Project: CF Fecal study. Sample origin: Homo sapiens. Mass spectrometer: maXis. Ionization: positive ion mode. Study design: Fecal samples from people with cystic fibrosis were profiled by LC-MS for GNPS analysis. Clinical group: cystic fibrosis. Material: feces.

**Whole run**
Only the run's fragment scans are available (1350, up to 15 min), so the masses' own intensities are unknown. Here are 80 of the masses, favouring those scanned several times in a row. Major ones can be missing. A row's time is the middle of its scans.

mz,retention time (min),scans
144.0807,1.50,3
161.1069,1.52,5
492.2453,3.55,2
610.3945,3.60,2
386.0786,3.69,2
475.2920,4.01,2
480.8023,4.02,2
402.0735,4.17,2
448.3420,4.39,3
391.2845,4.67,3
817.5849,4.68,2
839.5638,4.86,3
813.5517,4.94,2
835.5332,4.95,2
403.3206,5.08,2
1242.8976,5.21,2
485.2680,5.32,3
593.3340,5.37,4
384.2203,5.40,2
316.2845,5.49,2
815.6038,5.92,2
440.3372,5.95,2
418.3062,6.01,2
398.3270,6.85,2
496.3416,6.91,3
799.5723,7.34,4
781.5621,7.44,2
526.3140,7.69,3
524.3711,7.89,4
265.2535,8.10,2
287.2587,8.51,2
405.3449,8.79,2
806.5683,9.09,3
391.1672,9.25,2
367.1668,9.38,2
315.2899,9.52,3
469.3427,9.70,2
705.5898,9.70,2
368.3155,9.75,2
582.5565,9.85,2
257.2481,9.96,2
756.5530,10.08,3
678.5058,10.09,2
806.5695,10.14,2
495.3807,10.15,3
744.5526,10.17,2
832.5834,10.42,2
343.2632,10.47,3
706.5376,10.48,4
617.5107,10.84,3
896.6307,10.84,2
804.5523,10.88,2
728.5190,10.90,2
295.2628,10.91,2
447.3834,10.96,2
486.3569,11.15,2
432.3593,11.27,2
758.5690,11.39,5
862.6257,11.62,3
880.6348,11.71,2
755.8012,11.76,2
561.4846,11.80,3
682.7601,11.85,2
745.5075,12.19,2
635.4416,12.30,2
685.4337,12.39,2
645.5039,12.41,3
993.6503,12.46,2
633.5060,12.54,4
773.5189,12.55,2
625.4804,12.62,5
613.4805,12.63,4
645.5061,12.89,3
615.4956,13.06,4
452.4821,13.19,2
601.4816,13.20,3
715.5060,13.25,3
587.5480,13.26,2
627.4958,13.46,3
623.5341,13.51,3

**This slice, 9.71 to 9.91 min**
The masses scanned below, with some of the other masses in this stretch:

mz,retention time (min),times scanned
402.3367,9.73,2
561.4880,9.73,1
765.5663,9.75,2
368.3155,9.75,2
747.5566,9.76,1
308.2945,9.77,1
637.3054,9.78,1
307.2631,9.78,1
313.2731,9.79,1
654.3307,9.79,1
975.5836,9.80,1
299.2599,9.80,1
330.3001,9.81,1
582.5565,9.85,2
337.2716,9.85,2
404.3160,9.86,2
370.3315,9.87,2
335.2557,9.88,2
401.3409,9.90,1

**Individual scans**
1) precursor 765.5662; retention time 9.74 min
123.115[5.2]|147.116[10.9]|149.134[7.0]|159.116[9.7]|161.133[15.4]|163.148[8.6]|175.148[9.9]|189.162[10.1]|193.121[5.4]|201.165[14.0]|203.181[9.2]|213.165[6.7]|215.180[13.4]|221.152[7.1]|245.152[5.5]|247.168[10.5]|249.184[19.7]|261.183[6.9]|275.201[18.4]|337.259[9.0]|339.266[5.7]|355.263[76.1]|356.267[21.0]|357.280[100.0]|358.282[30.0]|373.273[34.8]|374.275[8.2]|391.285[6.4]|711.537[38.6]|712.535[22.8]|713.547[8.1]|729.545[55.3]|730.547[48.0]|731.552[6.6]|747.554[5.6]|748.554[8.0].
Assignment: Best ion formula, uncertain: C48H77O7+. (p = 0.72). Class: Steroids and steroid derivatives.
Fragment ions: 747.554: C48H75O6+ (loss of H2O); 729.545: C48H73O5+ (loss of 2 H2O); 711.537: C48H71O4+ (loss of 3 H2O); 391.285: C24H39O4+; 373.273: C24H37O3+; 357.280: C24H37O2+; 355.263: C24H35O2+; 339.266: C24H35O+; 337.259: C17H37O6+; 275.201: C18H27O2+; 261.183: C17H25O2+; 249.184: C16H25O2+; 247.168: C16H23O2+; 245.152: C16H21O2+; 215.180: C16H23+; 193.121: C12H17O2+; 175.148: C13H19+; 163.148: C12H19+; 161.133: C12H17+; 159.116: C12H15+; 147.116: C11H15+
Structure candidates, most likely first: CC(CCC(=O)O)C1CCC2C3C(O)CC4CC(OC(=O)CCC(C)C5CCC6C7C(O)CC8CC(O)CCC8(C)C7CC(O)C56C)CCC4(C)C3CCC12C as [M+H-H2O]+ (0.27); CC(CCC(=O)O)C1CCC2C3C(O)CC4CC(O)(C56CC(O)CCC5(C)C5CCC7(C)C(C(C)CCC(=O)O)CCC7C5C(O)C6)CCC4(C)C3CCC12C as [M+H-H2O]+ (0.04); CC(CCC(=O)OC1CCC2(C)C(C1)CC(O)C1C2CC(O)C2(C)C(C(C)CCC(=O)O)CCC12)C1CCC2C3C(O)CC4CC(O)CCC4(C)C3CCC12C as [M+H-H2O]+ (0.04); CC(CCC(=O)OC1CCC2(C)C(C1)CC(O)C1C2CCC2(C)C(C(C)CCC(=O)O)CCC12)C1CCC2C3C(O)CC4CC(=O)CCC4(C)C3CCC12C as [M+H]+ (in silico) (0.04); other (0.61)

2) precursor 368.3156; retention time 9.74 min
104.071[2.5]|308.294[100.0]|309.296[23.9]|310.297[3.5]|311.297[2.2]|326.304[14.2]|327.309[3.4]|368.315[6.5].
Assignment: [M+H]+ of C22H41NO3; a weak lead is 2-[[(Z)-octadec-9-enoyl]amino]ethyl acetate, CCCCCCCCC=CCCCCCCCC(=O)NCCOC(C)=O or something close to it. (p = 0.60).
Fragment ions: 368.315: precursor; 326.304: C20H40NO2+ (loss of C2H2O); 308.294: C20H38NO+ (loss of C2H4O2)

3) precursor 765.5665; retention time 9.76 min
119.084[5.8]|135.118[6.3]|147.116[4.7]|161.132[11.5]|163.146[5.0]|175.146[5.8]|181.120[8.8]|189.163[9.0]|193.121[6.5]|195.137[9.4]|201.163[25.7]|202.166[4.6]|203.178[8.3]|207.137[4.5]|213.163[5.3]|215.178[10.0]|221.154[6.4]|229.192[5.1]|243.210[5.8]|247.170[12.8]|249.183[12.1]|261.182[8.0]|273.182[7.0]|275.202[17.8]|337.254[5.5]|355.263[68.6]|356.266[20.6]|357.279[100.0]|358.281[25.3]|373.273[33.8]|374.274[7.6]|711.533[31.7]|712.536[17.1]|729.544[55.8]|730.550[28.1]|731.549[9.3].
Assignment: Best ion formula, uncertain: C48H77O7+. (p = 0.72).
Fragment ions: 730.550: C48H74O5+•; 729.544: C48H73O5+ (loss of 2 H2O); 711.533: C48H71O4+ (loss of 3 H2O); 373.273: C24H37O3+; 357.279: C24H37O2+; 355.263: C24H35O2+; 337.254: C24H33O+; 249.183: C16H25O2+; 247.170: C16H23O2+; 243.210: C18H27+; 221.154: C14H21O2+; 215.178: C16H23+; 213.163: C16H21+; 207.137: C13H19O2+; 201.163: C15H21+; 195.137: C12H19O2+; 193.121: C12H17O2+; 189.163: C14H21+; 161.132: C12H17+; 147.116: C11H15+
Structure candidates, most likely first: CC(CCC(=O)O)C1CCC2C3C(O)CC4CC(OC(=O)CCC(C)C5CCC6C7C(O)CC8CC(O)CCC8(C)C7CC(O)C56C)CCC4(C)C3CCC12C as [M+H-H2O]+ (0.27); CC(CCC(=O)O)C1CCC2C3C(O)CC4CC(O)(C56CC(O)CCC5(C)C5CCC7(C)C(C(C)CCC(=O)O)CCC7C5C(O)C6)CCC4(C)C3CCC12C as [M+H-H2O]+ (0.04); CC(CCC(=O)OC1CCC2(C)C(C1)CC(O)C1C2CC(O)C2(C)C(C(C)CCC(=O)O)CCC12)C1CCC2C3C(O)CC4CC(O)CCC4(C)C3CCC12C as [M+H-H2O]+ (0.04); CC(CCC(=O)OC1CCC2(C)C(C1)CC(O)C1C2CCC2(C)C(C(C)CCC(=O)O)CCC12)C1CCC2C3C(O)CC4CC(=O)CCC4(C)C3CCC12C as [M+H]+ (in silico) (0.04); other (0.61)

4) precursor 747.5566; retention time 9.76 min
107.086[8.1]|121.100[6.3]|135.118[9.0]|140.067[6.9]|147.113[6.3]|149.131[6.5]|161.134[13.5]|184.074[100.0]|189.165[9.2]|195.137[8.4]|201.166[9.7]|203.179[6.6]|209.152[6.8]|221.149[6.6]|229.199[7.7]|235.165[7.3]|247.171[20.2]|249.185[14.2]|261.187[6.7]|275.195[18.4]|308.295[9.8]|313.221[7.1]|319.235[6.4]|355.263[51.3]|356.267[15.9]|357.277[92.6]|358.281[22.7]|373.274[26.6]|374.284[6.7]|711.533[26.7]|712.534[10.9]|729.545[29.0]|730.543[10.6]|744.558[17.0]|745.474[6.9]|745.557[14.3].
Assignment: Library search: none. No formula scored well. Neutral losses: H2O to 729.545, 2 H2O to 711.533. By mass alone: 149.131 C11H17+, 147.113 C6H15N2O2+, 121.100 C9H13+, 107.086 C8H11+.

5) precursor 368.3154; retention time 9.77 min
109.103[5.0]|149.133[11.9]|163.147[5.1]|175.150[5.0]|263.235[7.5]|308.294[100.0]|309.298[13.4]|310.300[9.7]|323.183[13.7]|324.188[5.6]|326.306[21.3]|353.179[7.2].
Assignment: The ion is C22H42NO3+. (p = 0.95).
Fragment ions: 326.306: C20H40NO2+ (loss of C2H2O); 308.294: C20H38NO+ (loss of C2H4O2); 263.235: C18H31O+; 163.147: C12H19+; 149.133: C11H17+
Structure candidates for C22H41NO3 [M+H]+, most likely first: 3-O-acetylspectaline, CC(=O)CCCCCCCCCCCCC1CCC(OC(C)=O)C(C)N1 (0.13); other (0.87)

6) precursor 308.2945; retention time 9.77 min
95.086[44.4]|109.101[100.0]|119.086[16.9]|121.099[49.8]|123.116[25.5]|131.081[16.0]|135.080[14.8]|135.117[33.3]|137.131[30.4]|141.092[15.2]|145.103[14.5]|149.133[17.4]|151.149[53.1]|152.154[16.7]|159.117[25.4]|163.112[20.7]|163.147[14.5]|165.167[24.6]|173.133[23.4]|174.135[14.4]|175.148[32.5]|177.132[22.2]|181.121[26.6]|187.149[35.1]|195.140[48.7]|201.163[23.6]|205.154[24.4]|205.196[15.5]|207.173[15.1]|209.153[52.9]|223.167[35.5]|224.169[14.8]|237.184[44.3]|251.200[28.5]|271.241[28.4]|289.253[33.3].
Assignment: Best ion formula, uncertain: C20H38NO+.

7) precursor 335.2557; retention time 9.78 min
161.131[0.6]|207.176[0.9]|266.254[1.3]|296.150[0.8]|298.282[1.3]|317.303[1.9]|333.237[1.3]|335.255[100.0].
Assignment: The ion is C19H36NaO3+. Another ion of the same compound would help confirm this.

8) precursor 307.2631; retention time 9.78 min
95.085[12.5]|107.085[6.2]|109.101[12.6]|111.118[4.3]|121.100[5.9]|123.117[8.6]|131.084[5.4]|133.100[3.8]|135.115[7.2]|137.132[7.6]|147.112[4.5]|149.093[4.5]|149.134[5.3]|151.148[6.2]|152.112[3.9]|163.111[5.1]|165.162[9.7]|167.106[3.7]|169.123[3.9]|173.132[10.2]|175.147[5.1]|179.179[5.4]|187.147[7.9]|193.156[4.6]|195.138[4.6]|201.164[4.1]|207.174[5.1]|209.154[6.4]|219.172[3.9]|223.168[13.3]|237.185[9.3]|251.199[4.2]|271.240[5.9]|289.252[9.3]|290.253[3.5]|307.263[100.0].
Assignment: The ion is C20H35O2+. (p = 1.00).
Fragment ions: 307.263: precursor; 289.252: C20H33O+ (loss of H2O); 251.199: C16H27O2+ (loss of C4H8); 237.185: C15H25O2+ (loss of C5H10); 223.168: C14H23O2+ (loss of C6H12); 209.154: C13H21O2+ (loss of C7H14); 207.174: C14H23O+; 195.138: C12H19O2+; 179.179: C13H23+; 175.147: C13H19+; 167.106: C10H15O2+; 163.111: C11H15O+; 151.148: C11H19+; 137.132: C10H17+; 123.117: C9H15+; 121.100: C9H13+; 109.101: C8H13+; 107.085: C8H11+; 95.085: C7H11+

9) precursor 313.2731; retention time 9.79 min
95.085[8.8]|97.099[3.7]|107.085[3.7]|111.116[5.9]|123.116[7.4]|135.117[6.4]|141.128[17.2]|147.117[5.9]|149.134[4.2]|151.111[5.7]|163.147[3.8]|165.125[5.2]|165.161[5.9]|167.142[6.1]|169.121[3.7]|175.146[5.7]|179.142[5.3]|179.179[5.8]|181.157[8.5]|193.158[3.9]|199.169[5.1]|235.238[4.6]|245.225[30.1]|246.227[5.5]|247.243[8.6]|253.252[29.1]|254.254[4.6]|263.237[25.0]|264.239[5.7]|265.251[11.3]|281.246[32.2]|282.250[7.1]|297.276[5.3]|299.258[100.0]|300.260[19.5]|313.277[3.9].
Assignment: Likely formula C19H36O3 ([M+H]+, ion C19H37O3+). (p = 0.93). Class: Fatty Acyls.
Fragment ions: 313.277: precursor; 299.258: C18H35O3+ (loss of CH2); 281.246: C18H33O2+ (loss of CH4O); 265.251: C18H33O+ (loss of CH4O2); 263.237: C18H31O+; 253.252: C17H33O+ (loss of C2H4O2); 247.243: C18H31+; 245.225: C18H29+; 199.169: C12H23O2+; 181.157: C12H21O+; 179.179: C13H23+; 167.142: C11H19O+; 151.111: C10H15O+; 147.117: C11H15+; 141.128: C9H17O+; 135.117: C10H15+; 123.116: C9H15+; 111.116: C8H15+; 95.085: C7H11+
Structure candidates for C19H36O3 [M+H]+, most likely first: Methyl 10-oxooctadecanoate, CCCCCCCCC(=O)CCCCCCCCC(=O)OC (0.44); other (0.56)

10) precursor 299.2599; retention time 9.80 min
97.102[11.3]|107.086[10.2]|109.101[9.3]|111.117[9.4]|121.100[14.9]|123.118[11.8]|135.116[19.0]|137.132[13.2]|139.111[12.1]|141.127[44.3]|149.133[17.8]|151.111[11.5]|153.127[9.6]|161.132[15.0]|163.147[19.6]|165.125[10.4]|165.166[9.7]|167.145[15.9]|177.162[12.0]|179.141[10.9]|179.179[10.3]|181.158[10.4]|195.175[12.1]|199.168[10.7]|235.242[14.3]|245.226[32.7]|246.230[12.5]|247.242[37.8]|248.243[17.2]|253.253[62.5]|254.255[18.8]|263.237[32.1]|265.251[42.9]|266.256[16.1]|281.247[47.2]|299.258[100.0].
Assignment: Likely formula C18H34O3 ([M+H]+, ion C18H35O3+). (p = 0.84).
Fragment ions: 299.258: precursor; 281.247: C18H33O2+ (loss of H2O); 263.237: C18H31O+ (loss of 2 H2O); 253.253: C17H33O+ (loss of CH2O2); 245.226: C18H29+ (loss of 3 H2O); 235.242: C17H31+ (loss of CH2O2 + H2O); 195.175: C13H23O+; 181.158: C12H21O+; 179.179: C13H23+; 163.147: C12H19+; 161.132: C12H17+; 153.127: C10H17O+; 151.111: C10H15O+; 149.133: C11H17+; 141.127: C9H17O+; 139.111: C9H15O+; 137.132: C10H17+; 135.116: C10H15+; 111.117: C8H15+; 109.101: C8H13+; 107.086: C8H11+; 97.102: C7H13+
Structure candidates for C18H34O3 [M+H]+, most likely first: 10-Oxooctadecanoic acid, CCCCCCCCC(=O)CCCCCCCCC(=O)O (0.13); FA 18:1+1O, CCCCCCCCC1OC1CCCCCCCC(=O)O (0.05); other (0.82)

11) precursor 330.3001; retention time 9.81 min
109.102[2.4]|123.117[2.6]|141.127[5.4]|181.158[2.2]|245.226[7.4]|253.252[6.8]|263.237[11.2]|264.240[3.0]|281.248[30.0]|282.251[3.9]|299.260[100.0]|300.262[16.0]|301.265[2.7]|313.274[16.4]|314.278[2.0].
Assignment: Comes out with scan 9, and together they fit one molecule, C19H36O3, as [M+H]+ there and [M+NH4]+ here. That would make the ion C19H40NO3+.

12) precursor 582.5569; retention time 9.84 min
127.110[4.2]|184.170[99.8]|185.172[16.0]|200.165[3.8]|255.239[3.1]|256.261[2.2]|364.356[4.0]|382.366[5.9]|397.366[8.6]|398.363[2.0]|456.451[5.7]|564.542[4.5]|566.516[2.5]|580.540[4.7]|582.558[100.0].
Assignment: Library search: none. Tentative formulas, best first: C35H72N3O3+, score 0.08.

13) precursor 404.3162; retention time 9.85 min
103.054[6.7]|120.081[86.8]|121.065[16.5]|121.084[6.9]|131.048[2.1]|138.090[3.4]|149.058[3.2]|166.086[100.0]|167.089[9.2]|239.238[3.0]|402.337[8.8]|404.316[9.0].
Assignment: [M+H]+ of C25H41NO3; a weak lead is Phe-C16:0, CCCCCCCCCCCCCCCC(=O)NC(Cc1ccccc1)C(=O)O or something close to it. (p = 0.61). Class: Carboxylic acids and derivatives.
Fragment ions: 404.316: precursor; 166.086: C9H12NO2+; 121.065: C8H9O+; 120.081: C8H10N+; 103.054: C8H7+

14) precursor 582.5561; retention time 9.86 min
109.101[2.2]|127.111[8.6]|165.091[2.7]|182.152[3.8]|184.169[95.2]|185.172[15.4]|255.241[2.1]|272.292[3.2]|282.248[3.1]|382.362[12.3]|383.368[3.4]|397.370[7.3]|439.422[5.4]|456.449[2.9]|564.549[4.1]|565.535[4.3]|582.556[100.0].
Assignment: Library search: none. Tentative formulas, best first: C35H72N3O3+, score 0.12.

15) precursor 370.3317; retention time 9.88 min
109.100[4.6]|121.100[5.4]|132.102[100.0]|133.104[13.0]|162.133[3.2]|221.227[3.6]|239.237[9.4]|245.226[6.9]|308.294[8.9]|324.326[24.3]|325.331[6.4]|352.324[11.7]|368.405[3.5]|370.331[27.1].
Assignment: [M+H]+ of C22H43NO3; a weak lead is Leu-C16:0, CCCCCCCCCCCCCCCC(=O)NC(CC(C)C)C(=O)O or something close to it. (p = 0.59). Class: Carboxylic acids and derivatives.
Fragment ions: 370.331: precursor; 324.326: C21H42NO+ (loss of CH2O2); 308.294: C20H38NO+ (loss of C2H6O2); 239.237: C16H31O+; 132.102: C6H14NO2+; 121.100: C9H13+
Structure candidates for C22H43NO3 [M+H]+, most likely first: Leu-C16:0, CCCCCCCCCCCCCCCC(=O)NC(CC(C)C)C(=O)O (0.36); N-Palmitoyl isoleucine, CCCCCCCCCCCCCCCC(=O)NC(C(=O)O)C(C)CC (0.07); other (0.57)

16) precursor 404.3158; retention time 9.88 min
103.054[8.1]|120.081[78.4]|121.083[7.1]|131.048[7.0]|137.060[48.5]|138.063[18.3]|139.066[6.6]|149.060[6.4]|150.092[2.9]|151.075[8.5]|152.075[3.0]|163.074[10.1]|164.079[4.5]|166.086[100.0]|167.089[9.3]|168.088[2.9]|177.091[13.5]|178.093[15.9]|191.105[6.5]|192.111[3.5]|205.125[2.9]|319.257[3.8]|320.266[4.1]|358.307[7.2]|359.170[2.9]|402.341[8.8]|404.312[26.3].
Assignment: Likely Phe-C16:0, CCCCCCCCCCCCCCCC(=O)NC(Cc1ccccc1)C(=O)O or a close isomer (C25H41NO3, [M+H]+). (p = 0.82).
Fragment ions: 404.312: precursor; 177.091: C11H13O2+; 166.086: C9H12NO2+; 151.075: C9H11O2+; 149.060: C9H9O2+; 137.060: C8H9O2+; 120.081: C8H10N+; 103.054: C8H7+

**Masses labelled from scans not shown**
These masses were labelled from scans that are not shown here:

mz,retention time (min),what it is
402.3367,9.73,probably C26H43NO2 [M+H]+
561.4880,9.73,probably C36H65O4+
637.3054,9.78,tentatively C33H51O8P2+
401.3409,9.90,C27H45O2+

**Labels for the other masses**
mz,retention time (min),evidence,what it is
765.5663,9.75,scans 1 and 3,tentatively C48H77O7+
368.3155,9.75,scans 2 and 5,"tentatively 2-[[(Z)-octadec-9-enoyl]amino]ethyl acetate or an isomer, C22H41NO3 [M+H]+, usually a lab contaminant"
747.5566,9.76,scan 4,unassigned
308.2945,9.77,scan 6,tentatively C20H38NO+
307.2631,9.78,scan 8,C20H35O2+
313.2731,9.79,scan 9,probably C19H36O3 [M+H]+
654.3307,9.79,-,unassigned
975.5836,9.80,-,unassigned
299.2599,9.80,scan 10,probably C18H34O3 [M+H]+
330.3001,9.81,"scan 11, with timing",probably [M+NH4]+ of the molecule that gives 313.2731 (C19H36O3)
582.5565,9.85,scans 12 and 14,unassigned
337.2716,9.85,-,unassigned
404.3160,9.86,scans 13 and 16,"likely Phe-C16:0 or an isomer, C25H41NO3 [M+H]+"
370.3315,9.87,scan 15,"tentatively Leu-C16:0 or an isomer, C22H43NO3 [M+H]+"
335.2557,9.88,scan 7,probably C19H36NaO3+

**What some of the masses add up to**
- At 9.79 min, 2 masses probably come from one molecule, C19H36O3: 313.2731 [M+H]+ and 330.3001 [M+NH4]+.